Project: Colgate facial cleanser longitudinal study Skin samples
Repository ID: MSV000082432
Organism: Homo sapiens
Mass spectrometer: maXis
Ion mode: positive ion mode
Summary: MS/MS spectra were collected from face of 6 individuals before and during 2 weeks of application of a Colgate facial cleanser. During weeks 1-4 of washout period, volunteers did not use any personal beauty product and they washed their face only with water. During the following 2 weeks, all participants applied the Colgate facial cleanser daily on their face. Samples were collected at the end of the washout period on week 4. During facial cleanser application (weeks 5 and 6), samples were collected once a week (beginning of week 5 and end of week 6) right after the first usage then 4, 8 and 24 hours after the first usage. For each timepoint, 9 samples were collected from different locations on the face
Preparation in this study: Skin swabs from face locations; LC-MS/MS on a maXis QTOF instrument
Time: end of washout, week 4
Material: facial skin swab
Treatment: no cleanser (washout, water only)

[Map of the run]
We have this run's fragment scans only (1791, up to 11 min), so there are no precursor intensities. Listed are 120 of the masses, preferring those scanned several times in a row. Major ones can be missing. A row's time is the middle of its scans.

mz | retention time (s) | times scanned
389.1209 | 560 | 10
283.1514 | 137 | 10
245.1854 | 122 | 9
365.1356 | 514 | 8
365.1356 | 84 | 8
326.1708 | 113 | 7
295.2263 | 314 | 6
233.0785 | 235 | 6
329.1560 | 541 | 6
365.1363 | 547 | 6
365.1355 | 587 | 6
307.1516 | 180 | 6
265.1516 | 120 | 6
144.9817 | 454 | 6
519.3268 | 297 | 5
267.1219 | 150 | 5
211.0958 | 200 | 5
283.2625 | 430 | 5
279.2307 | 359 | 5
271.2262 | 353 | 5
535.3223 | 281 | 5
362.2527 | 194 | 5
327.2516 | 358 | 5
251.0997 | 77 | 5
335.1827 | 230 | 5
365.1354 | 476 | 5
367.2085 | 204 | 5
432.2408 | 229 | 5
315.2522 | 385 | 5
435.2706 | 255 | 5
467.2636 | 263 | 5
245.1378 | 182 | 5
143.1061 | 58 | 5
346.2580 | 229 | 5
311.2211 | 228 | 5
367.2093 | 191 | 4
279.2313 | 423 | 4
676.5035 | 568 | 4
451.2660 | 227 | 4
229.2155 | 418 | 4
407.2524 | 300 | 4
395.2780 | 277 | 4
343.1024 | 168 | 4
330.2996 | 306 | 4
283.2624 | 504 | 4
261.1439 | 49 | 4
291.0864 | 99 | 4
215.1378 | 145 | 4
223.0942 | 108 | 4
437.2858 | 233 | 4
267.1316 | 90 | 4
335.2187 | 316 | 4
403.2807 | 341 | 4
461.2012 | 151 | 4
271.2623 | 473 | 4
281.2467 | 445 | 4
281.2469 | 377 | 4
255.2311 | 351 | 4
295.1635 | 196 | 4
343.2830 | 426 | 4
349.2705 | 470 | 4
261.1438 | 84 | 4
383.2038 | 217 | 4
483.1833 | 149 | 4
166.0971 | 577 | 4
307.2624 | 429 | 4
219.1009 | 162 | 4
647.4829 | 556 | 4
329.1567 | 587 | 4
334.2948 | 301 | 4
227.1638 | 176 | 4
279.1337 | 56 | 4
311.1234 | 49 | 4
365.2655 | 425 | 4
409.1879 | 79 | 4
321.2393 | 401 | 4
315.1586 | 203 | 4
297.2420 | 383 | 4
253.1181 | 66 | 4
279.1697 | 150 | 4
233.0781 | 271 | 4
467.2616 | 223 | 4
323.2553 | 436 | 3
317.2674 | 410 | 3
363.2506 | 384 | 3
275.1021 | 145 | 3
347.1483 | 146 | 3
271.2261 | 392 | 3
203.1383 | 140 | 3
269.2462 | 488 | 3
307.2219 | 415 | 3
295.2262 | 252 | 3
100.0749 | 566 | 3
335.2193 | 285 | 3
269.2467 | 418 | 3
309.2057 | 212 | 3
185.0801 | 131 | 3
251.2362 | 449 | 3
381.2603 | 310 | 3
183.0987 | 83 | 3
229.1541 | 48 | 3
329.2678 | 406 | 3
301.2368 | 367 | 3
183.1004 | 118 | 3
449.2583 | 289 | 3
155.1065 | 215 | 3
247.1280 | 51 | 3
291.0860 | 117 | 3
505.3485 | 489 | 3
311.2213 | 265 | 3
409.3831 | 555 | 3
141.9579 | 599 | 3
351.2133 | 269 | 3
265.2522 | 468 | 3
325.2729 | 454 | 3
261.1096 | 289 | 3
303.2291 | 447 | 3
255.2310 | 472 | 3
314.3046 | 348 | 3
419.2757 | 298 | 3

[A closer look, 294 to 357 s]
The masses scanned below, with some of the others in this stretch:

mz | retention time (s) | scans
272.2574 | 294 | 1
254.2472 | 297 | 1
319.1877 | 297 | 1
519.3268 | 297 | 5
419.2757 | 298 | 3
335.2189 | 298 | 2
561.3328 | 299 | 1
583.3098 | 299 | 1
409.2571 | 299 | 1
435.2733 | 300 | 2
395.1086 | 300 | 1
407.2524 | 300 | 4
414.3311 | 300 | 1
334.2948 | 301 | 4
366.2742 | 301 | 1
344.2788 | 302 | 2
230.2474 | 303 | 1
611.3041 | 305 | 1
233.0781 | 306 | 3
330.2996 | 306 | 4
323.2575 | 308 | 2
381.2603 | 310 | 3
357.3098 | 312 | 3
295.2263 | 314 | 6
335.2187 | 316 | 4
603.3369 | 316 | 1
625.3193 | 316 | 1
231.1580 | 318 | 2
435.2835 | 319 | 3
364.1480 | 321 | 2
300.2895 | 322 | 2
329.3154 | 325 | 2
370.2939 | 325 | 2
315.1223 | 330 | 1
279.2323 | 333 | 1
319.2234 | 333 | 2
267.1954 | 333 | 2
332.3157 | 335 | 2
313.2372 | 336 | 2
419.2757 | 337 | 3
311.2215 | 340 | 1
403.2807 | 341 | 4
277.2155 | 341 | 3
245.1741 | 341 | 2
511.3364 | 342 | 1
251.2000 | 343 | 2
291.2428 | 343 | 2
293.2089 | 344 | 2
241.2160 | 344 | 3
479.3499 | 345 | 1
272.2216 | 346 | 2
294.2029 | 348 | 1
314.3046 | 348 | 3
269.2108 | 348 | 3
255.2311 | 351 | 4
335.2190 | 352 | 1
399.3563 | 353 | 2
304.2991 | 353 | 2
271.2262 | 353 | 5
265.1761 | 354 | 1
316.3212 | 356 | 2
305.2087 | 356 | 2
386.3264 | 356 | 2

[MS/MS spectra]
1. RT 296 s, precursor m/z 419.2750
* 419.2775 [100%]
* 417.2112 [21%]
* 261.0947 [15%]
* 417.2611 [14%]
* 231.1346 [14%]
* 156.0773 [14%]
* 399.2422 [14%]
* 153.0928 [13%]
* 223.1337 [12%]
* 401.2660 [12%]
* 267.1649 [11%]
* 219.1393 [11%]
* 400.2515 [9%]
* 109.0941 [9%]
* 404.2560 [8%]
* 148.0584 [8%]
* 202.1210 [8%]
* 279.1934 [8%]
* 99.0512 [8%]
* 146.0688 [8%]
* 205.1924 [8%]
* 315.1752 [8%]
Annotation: Ion formula probably C25H39O5+. A better scan would help confirm this.

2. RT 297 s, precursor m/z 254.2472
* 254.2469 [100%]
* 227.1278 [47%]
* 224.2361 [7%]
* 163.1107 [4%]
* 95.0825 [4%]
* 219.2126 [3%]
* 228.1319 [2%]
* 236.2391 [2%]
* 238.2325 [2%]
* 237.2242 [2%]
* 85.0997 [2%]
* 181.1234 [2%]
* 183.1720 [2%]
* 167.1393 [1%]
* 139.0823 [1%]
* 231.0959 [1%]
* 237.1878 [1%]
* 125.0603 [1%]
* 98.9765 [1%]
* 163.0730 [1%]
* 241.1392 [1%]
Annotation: Ion formula probably C16H32NO+.

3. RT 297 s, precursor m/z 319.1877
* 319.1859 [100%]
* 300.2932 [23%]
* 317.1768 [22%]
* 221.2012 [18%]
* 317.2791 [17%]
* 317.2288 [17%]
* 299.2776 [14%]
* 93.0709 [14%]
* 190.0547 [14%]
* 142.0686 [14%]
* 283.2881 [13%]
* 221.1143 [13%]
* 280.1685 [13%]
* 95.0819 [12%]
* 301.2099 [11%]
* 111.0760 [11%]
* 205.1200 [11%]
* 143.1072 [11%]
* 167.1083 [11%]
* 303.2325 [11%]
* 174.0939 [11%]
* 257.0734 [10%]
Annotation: Fragments with one fitting formula: 143.1072 C8H15O2+, 93.0709 C7H9+. No confident formula. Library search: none.

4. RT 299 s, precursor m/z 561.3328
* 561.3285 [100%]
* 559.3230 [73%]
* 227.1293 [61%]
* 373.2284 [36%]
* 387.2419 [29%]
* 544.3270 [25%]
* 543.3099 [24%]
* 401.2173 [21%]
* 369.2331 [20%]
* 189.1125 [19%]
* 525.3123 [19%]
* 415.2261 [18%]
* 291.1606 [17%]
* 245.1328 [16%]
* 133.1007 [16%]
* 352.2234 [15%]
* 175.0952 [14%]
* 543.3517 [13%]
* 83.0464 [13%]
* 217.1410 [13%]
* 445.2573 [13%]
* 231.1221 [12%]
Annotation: Mass differences fit 2 H2O to 525.3123. Fragments with one fitting formula: 133.1007 C10H13+. No confident formula. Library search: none.

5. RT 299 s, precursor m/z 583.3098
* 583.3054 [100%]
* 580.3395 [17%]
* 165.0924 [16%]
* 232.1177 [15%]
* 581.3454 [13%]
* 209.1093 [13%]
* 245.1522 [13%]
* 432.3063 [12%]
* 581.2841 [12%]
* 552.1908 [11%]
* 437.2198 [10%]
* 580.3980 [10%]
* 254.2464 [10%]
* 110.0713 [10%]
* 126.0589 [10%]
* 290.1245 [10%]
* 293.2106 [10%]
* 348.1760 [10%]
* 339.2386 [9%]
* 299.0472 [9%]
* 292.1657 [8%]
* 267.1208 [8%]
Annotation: Ion formula probably C28H48NaO11+. Another ion of the same compound would help confirm this.

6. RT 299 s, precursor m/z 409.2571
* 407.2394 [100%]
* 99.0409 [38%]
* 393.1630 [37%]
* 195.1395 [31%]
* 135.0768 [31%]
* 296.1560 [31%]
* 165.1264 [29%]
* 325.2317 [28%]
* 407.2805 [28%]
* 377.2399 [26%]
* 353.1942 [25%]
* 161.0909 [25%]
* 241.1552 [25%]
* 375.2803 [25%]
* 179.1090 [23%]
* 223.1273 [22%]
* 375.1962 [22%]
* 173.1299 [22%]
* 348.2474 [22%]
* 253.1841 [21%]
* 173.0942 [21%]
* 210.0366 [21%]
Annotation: Mass differences fit C4H8 to 353.1942. Fragments with one fitting formula: 161.0909 C6H13N2O3+. No confident formula. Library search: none.

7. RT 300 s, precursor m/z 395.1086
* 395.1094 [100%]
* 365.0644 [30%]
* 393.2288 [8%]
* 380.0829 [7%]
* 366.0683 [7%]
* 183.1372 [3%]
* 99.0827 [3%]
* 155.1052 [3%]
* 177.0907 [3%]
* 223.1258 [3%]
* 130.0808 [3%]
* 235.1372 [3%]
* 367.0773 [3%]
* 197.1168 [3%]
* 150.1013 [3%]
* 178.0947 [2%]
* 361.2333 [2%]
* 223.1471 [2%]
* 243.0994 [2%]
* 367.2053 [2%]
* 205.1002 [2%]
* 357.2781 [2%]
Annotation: C20H20NaO7+; most likely C20H20O7 as [M+Na]+. No structure assigned.
Peak formulas, by exact mass:
- m/z 177.0907 C11H13O2+
- m/z 205.1002 C16H13+
- m/z 365.0644 C18H14NaO7+ loss of C2H6
- m/z 367.0773 C18H16NaO7+ loss of C2H4
- m/z 395.1094 C20H20NaO7+ precursor

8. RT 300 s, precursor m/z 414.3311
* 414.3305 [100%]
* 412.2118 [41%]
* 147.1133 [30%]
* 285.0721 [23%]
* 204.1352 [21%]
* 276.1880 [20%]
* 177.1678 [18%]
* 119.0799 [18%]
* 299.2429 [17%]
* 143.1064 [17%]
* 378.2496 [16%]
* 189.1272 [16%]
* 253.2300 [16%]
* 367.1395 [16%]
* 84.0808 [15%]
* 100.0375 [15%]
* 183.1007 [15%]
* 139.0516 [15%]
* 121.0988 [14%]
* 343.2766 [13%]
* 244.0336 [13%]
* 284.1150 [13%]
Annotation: Fragments with one fitting formula: 84.0808 C5H10N+. Often a marker: 84.0808 (lysine or pipecolate immonium); isomers are possible. No confident formula. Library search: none.

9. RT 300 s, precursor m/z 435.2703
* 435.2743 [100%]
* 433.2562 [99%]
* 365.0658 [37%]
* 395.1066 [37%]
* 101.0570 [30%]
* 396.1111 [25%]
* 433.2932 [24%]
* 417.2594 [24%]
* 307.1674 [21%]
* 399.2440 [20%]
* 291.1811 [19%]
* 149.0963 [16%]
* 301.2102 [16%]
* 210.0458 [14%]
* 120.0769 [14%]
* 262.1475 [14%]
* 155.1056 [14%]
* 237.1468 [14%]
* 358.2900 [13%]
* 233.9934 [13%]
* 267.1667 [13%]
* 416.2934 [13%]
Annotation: Mass differences fit H2O to 417.2594. No confident formula. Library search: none.

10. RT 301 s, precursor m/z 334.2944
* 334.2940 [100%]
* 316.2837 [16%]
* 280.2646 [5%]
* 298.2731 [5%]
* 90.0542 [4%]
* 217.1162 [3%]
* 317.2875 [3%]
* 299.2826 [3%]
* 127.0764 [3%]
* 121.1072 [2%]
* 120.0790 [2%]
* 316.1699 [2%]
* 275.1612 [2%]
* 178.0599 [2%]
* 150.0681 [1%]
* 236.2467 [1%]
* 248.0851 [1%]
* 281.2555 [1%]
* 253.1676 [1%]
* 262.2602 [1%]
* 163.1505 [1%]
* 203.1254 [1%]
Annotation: Ion formula probably C18H40NO4+.
Peak formulas, by exact mass:
- m/z 90.0542 C3H8NO2+
- m/z 127.0764 C7H11O2+
- m/z 280.2646 C18H34NO+ loss of 3 H2O
- m/z 298.2731 C18H36NO2+ loss of 2 H2O
- m/z 316.2837 C18H38NO3+ loss of H2O
- m/z 334.2940 C18H40NO4+ precursor

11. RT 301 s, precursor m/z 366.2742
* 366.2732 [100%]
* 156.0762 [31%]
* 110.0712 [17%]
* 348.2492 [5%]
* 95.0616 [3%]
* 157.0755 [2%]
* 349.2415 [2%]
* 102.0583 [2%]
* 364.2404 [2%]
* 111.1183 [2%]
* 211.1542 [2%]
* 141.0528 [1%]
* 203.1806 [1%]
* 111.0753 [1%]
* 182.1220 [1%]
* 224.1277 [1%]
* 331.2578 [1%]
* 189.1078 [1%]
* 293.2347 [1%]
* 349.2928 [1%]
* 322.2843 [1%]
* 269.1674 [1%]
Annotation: [M+H]+ of C20H35N3O3; a weak lead is His-C14:0, CCCCCCCCCCCCCC(=O)NC(Cc1ncc[nH]1)C(=O)O or something close to it. Class: Carboxylic acids and derivatives.
Peak formulas, by exact mass:
- m/z 110.0712 C5H8N3+
- m/z 156.0762 C6H10N3O2+
- m/z 157.0755 C10H9N2+
- m/z 203.1806 C15H23+
- m/z 224.1277 C12H18NO3+
- m/z 366.2732 C20H36N3O3+ precursor
Ranked candidates for C20H35N3O3 [M+H]+:
- His-C14:0, CCCCCCCCCCCCCC(=O)NC(Cc1ncc[nH]1)C(=O)O: 14%
- C14:0 N-Acyl Histidine, CCCCCCCCCCCCCC(=O)NC(Cc1cnc[nH]1)C(=O)O: 9%
- none of these: 77%

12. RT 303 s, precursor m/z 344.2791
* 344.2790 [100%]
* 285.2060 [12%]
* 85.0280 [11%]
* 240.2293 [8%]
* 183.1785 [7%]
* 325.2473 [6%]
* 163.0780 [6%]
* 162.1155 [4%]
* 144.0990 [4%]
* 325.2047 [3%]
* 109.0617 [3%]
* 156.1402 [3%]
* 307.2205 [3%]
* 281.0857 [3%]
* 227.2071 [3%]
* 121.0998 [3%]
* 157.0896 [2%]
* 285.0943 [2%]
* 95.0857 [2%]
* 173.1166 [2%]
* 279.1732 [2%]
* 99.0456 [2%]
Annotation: Ion formula probably C19H38NO4+.

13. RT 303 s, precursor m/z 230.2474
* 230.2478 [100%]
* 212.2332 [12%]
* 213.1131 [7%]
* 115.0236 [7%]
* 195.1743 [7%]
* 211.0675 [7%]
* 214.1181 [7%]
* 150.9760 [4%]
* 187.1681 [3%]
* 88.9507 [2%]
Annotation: Ion formula probably C14H32NO+.

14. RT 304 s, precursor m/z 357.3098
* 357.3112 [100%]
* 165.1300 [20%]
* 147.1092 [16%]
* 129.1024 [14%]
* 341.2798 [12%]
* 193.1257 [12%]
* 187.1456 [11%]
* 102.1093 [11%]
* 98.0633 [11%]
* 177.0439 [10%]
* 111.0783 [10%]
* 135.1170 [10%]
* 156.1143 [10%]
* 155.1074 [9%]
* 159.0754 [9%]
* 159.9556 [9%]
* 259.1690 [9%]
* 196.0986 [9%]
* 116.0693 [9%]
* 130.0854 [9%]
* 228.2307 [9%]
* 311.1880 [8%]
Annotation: Ion formula probably C20H41N2O3+. A better scan would help confirm this.

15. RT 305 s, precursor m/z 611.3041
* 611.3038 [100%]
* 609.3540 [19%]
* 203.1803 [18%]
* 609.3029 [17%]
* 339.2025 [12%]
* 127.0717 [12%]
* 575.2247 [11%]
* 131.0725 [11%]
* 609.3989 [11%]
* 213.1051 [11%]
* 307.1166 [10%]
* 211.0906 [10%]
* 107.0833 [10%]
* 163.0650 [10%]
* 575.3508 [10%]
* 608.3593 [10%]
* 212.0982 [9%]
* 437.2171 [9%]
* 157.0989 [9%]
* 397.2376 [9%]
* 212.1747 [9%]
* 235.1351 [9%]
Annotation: Composition C29H48NaO12+; not identified further. Another ion of the same compound would help confirm this.

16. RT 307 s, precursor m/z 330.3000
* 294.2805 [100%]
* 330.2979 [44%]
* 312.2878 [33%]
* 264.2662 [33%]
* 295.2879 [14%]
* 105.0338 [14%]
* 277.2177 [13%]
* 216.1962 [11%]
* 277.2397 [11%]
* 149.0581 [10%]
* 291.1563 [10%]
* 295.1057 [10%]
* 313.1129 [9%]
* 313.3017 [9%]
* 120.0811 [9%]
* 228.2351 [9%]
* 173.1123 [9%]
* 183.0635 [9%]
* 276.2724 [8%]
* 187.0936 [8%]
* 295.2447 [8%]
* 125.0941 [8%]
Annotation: Composition C19H40NO3+; not identified further.
Peak formulas, by exact mass:
- m/z 120.0811 C8H10N+
- m/z 216.1962 C12H26NO2+
- m/z 264.2662 C18H34N+
- m/z 294.2805 C19H36NO+ loss of 2 H2O
- m/z 312.2878 C19H38NO2+ loss of H2O
- m/z 330.2979 C19H40NO3+ precursor

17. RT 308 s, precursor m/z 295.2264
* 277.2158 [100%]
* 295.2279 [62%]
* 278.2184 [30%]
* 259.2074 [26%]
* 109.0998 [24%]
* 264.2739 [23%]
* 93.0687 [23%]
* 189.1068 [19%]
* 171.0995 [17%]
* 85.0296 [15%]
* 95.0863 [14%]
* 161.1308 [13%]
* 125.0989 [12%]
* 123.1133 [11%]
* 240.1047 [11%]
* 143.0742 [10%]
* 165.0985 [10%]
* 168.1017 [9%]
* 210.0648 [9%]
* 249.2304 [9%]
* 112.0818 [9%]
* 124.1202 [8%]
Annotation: Composition C18H31O3+; not identified further.
Peak formulas, by exact mass:
- m/z 93.0687 C7H9+
- m/z 95.0863 C7H11+
- m/z 109.0998 C8H13+
- m/z 259.2074 C18H27O+ loss of 2 H2O
- m/z 277.2158 C18H29O2+ loss of H2O
- m/z 295.2279 C18H31O3+ precursor

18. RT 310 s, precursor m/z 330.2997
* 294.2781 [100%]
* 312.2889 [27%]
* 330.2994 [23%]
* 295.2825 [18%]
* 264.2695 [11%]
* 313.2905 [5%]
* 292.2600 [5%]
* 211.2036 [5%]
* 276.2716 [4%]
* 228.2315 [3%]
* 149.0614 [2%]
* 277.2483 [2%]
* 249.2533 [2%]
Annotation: Composition C19H40NO3+; not identified further.
Peak formulas, by exact mass:
- m/z 211.2036 C14H27O+
- m/z 264.2695 C18H34N+
- m/z 294.2781 C19H36NO+ loss of 2 H2O
- m/z 312.2889 C19H38NO2+ loss of H2O
- m/z 330.2994 C19H40NO3+ precursor

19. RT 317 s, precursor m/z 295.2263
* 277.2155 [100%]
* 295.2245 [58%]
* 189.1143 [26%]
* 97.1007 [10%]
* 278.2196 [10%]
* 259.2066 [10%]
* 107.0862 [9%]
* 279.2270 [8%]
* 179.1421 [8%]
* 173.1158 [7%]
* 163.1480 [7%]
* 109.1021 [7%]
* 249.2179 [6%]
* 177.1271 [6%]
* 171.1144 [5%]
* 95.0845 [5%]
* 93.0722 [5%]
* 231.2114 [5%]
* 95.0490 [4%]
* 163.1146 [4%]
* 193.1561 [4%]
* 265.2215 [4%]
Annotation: Composition C18H31O3+; not identified further.
Peak formulas, by exact mass:
- m/z 95.0490 C6H7O+
- m/z 95.0845 C7H11+
- m/z 97.1007 C7H13+
- m/z 107.0862 C8H11+
- m/z 109.1021 C8H13+
- m/z 163.1480 C12H19+
- m/z 173.1158 C9H17O3+
- m/z 177.1271 C12H17O+
- m/z 179.1421 C12H19O+
- m/z 231.2114 C17H27+ loss of CH2O2 + H2O
- m/z 259.2066 C18H27O+ loss of 2 H2O
- m/z 277.2155 C18H29O2+ loss of H2O
- m/z 295.2245 C18H31O3+ precursor

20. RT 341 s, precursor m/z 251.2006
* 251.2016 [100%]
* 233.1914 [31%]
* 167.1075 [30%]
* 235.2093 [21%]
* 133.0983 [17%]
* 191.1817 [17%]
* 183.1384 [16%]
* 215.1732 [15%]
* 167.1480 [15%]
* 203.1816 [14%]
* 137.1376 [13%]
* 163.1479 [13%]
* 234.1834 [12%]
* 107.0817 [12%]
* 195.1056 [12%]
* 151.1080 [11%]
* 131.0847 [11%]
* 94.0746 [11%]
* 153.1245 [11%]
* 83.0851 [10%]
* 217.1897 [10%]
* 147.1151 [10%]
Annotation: C16H27O2+; most likely C16H26O2 as [M+H]+. No structure assigned.

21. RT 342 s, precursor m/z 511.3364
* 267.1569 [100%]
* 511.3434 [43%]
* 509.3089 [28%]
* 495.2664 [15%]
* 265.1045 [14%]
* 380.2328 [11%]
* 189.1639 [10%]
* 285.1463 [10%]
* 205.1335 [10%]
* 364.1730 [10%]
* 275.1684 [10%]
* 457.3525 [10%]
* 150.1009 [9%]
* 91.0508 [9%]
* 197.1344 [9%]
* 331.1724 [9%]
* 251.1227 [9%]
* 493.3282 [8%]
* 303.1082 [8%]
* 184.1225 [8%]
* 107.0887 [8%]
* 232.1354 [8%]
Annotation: Formula candidates: C27H47N2O7+, score 0.51. Top candidate: [M+H]+ of C27H46N2O7. Under C27H47N2O7+: fragment formulas: 493.3282 C27H45N2O6+, 331.1724 C16H27O7+, 285.1463 C13H21N2O5+, 267.1569 C15H23O4+, 251.1227 C9H19N2O6+, 205.1335 C12H17N2O+, 189.1639 C14H21+, 91.0508 C2H7N2O2+. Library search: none.

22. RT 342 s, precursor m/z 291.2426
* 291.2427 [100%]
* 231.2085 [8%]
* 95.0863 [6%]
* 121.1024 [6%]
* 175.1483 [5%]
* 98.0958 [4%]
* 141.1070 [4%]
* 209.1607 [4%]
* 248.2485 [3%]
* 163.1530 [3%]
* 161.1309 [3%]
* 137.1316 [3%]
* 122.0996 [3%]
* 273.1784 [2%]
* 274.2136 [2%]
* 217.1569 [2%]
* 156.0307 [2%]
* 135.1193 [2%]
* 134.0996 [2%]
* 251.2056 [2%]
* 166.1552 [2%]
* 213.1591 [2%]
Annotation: Ion formula probably C18H31N2O+.

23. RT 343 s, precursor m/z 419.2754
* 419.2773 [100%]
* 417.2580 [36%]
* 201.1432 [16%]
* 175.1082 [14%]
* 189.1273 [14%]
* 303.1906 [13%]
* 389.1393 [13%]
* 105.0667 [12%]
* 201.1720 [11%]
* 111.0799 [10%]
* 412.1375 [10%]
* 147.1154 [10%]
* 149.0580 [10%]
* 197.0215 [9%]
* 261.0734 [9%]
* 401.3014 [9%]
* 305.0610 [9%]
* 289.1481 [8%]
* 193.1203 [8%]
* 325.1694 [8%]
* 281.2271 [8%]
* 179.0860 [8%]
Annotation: Ion formula probably C25H39O5+. A better scan would help confirm this.

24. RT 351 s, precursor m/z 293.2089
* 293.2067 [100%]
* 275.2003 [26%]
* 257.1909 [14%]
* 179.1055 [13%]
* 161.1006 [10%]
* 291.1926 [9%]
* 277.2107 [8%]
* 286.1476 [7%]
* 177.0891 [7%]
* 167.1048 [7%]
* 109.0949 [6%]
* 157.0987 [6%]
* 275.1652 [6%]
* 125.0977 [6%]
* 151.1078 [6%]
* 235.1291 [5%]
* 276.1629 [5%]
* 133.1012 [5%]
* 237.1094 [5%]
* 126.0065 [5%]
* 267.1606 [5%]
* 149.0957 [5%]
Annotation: Formula candidates: C18H29O3+, score 0.73. Under C18H29O3+: assigned product ions: 275.2003 C18H27O2+, 257.1909 C18H25O+, 179.1055 C11H15O2+, 149.0957 C10H13O+, 133.1012 C10H13+. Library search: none.

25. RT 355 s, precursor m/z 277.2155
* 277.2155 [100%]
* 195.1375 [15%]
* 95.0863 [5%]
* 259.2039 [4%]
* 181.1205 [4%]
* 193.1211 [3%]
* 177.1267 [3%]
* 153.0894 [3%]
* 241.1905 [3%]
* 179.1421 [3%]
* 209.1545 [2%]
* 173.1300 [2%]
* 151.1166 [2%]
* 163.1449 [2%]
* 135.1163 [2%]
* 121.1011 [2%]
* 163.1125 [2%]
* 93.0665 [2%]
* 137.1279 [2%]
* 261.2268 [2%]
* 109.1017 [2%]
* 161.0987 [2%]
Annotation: A weak lead: FA 18:4, C18H28O2, [M+H]+.
Peak formulas, by exact mass:
- m/z 95.0863 C7H11+
- m/z 109.1017 C8H13+
- m/z 121.1011 C9H13+
- m/z 135.1163 C10H15+
- m/z 163.1125 C11H15O+
- m/z 177.1267 C12H17O+
- m/z 179.1421 C12H19O+ loss of C6H10O
- m/z 193.1211 C12H17O2+ loss of C6H12
- m/z 195.1375 C12H19O2+ loss of C6H10
- m/z 209.1545 C13H21O2+ loss of C5H8
- m/z 259.2039 C18H27O+ loss of H2O
- m/z 277.2155 C18H29O2+ precursor

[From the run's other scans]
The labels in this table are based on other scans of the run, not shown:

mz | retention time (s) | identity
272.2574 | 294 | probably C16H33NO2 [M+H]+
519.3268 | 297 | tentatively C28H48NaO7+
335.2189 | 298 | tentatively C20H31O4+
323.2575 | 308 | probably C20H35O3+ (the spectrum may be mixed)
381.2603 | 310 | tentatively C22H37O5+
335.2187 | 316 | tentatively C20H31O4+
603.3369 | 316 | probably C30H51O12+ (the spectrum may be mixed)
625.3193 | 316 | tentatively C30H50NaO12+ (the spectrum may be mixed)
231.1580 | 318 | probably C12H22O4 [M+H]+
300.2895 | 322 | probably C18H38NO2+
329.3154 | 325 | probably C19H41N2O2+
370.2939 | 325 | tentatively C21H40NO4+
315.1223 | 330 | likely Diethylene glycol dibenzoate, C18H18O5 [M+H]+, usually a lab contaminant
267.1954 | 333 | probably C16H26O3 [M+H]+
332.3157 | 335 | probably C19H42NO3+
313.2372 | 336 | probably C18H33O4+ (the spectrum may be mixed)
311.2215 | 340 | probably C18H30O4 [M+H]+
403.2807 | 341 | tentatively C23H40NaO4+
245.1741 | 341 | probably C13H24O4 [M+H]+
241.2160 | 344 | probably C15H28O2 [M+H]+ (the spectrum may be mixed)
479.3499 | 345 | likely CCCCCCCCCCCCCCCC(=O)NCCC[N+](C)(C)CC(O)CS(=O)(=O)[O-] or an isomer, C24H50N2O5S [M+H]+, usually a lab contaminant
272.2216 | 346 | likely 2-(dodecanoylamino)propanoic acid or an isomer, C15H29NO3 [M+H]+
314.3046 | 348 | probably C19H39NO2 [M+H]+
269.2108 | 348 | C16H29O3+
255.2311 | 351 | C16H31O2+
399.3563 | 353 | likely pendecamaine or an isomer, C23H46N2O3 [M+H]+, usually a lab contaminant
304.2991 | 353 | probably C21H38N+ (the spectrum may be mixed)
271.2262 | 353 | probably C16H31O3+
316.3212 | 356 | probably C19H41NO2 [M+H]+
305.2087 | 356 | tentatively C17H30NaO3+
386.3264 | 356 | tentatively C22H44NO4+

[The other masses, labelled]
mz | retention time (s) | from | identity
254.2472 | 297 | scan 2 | tentatively C16H32NO+
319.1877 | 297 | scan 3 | no label
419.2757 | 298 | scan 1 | tentatively C25H39O5+
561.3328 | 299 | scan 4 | no label
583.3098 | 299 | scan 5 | tentatively C28H48NaO11+
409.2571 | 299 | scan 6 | no label
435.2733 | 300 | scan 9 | no label
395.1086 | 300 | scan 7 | probably C20H20O7 [M+Na]+
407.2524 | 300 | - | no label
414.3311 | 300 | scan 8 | no label
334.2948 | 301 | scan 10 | tentatively C18H40NO4+
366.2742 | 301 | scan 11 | tentatively His-C14:0 or an isomer, C20H35N3O3 [M+H]+
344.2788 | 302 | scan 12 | tentatively C19H38NO4+
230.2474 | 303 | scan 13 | tentatively C14H32NO+
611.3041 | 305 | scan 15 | probably C29H48NaO12+
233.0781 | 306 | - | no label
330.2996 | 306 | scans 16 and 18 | C19H40NO3+
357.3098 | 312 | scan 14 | tentatively C20H41N2O3+
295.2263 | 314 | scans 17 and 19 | C18H31O3+
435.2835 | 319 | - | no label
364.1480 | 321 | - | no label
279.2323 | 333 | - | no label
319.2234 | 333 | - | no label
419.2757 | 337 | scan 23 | tentatively C25H39O5+
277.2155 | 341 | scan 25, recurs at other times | tentatively FA 18:4, C18H28O2 [M+H]+ (perhaps background, or a peak's tail)
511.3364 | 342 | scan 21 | no label
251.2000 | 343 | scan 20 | probably C16H26O2 [M+H]+
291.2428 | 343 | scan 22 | tentatively C18H31N2O+
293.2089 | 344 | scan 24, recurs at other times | no label (perhaps background, or a peak's tail)
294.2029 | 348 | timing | probably [M+Na]+ of the molecule that gives 272.2216 (likely 2-(dodecanoylamino)propanoic acid or an isomer)
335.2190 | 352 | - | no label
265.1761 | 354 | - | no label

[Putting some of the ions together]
- At 346 s, 2 masses probably come from one molecule, likely 2-(dodecanoylamino)propanoic acid or an isomer (C15H29NO3): 272.2216 [M+H]+ and 294.2029 [M+Na]+.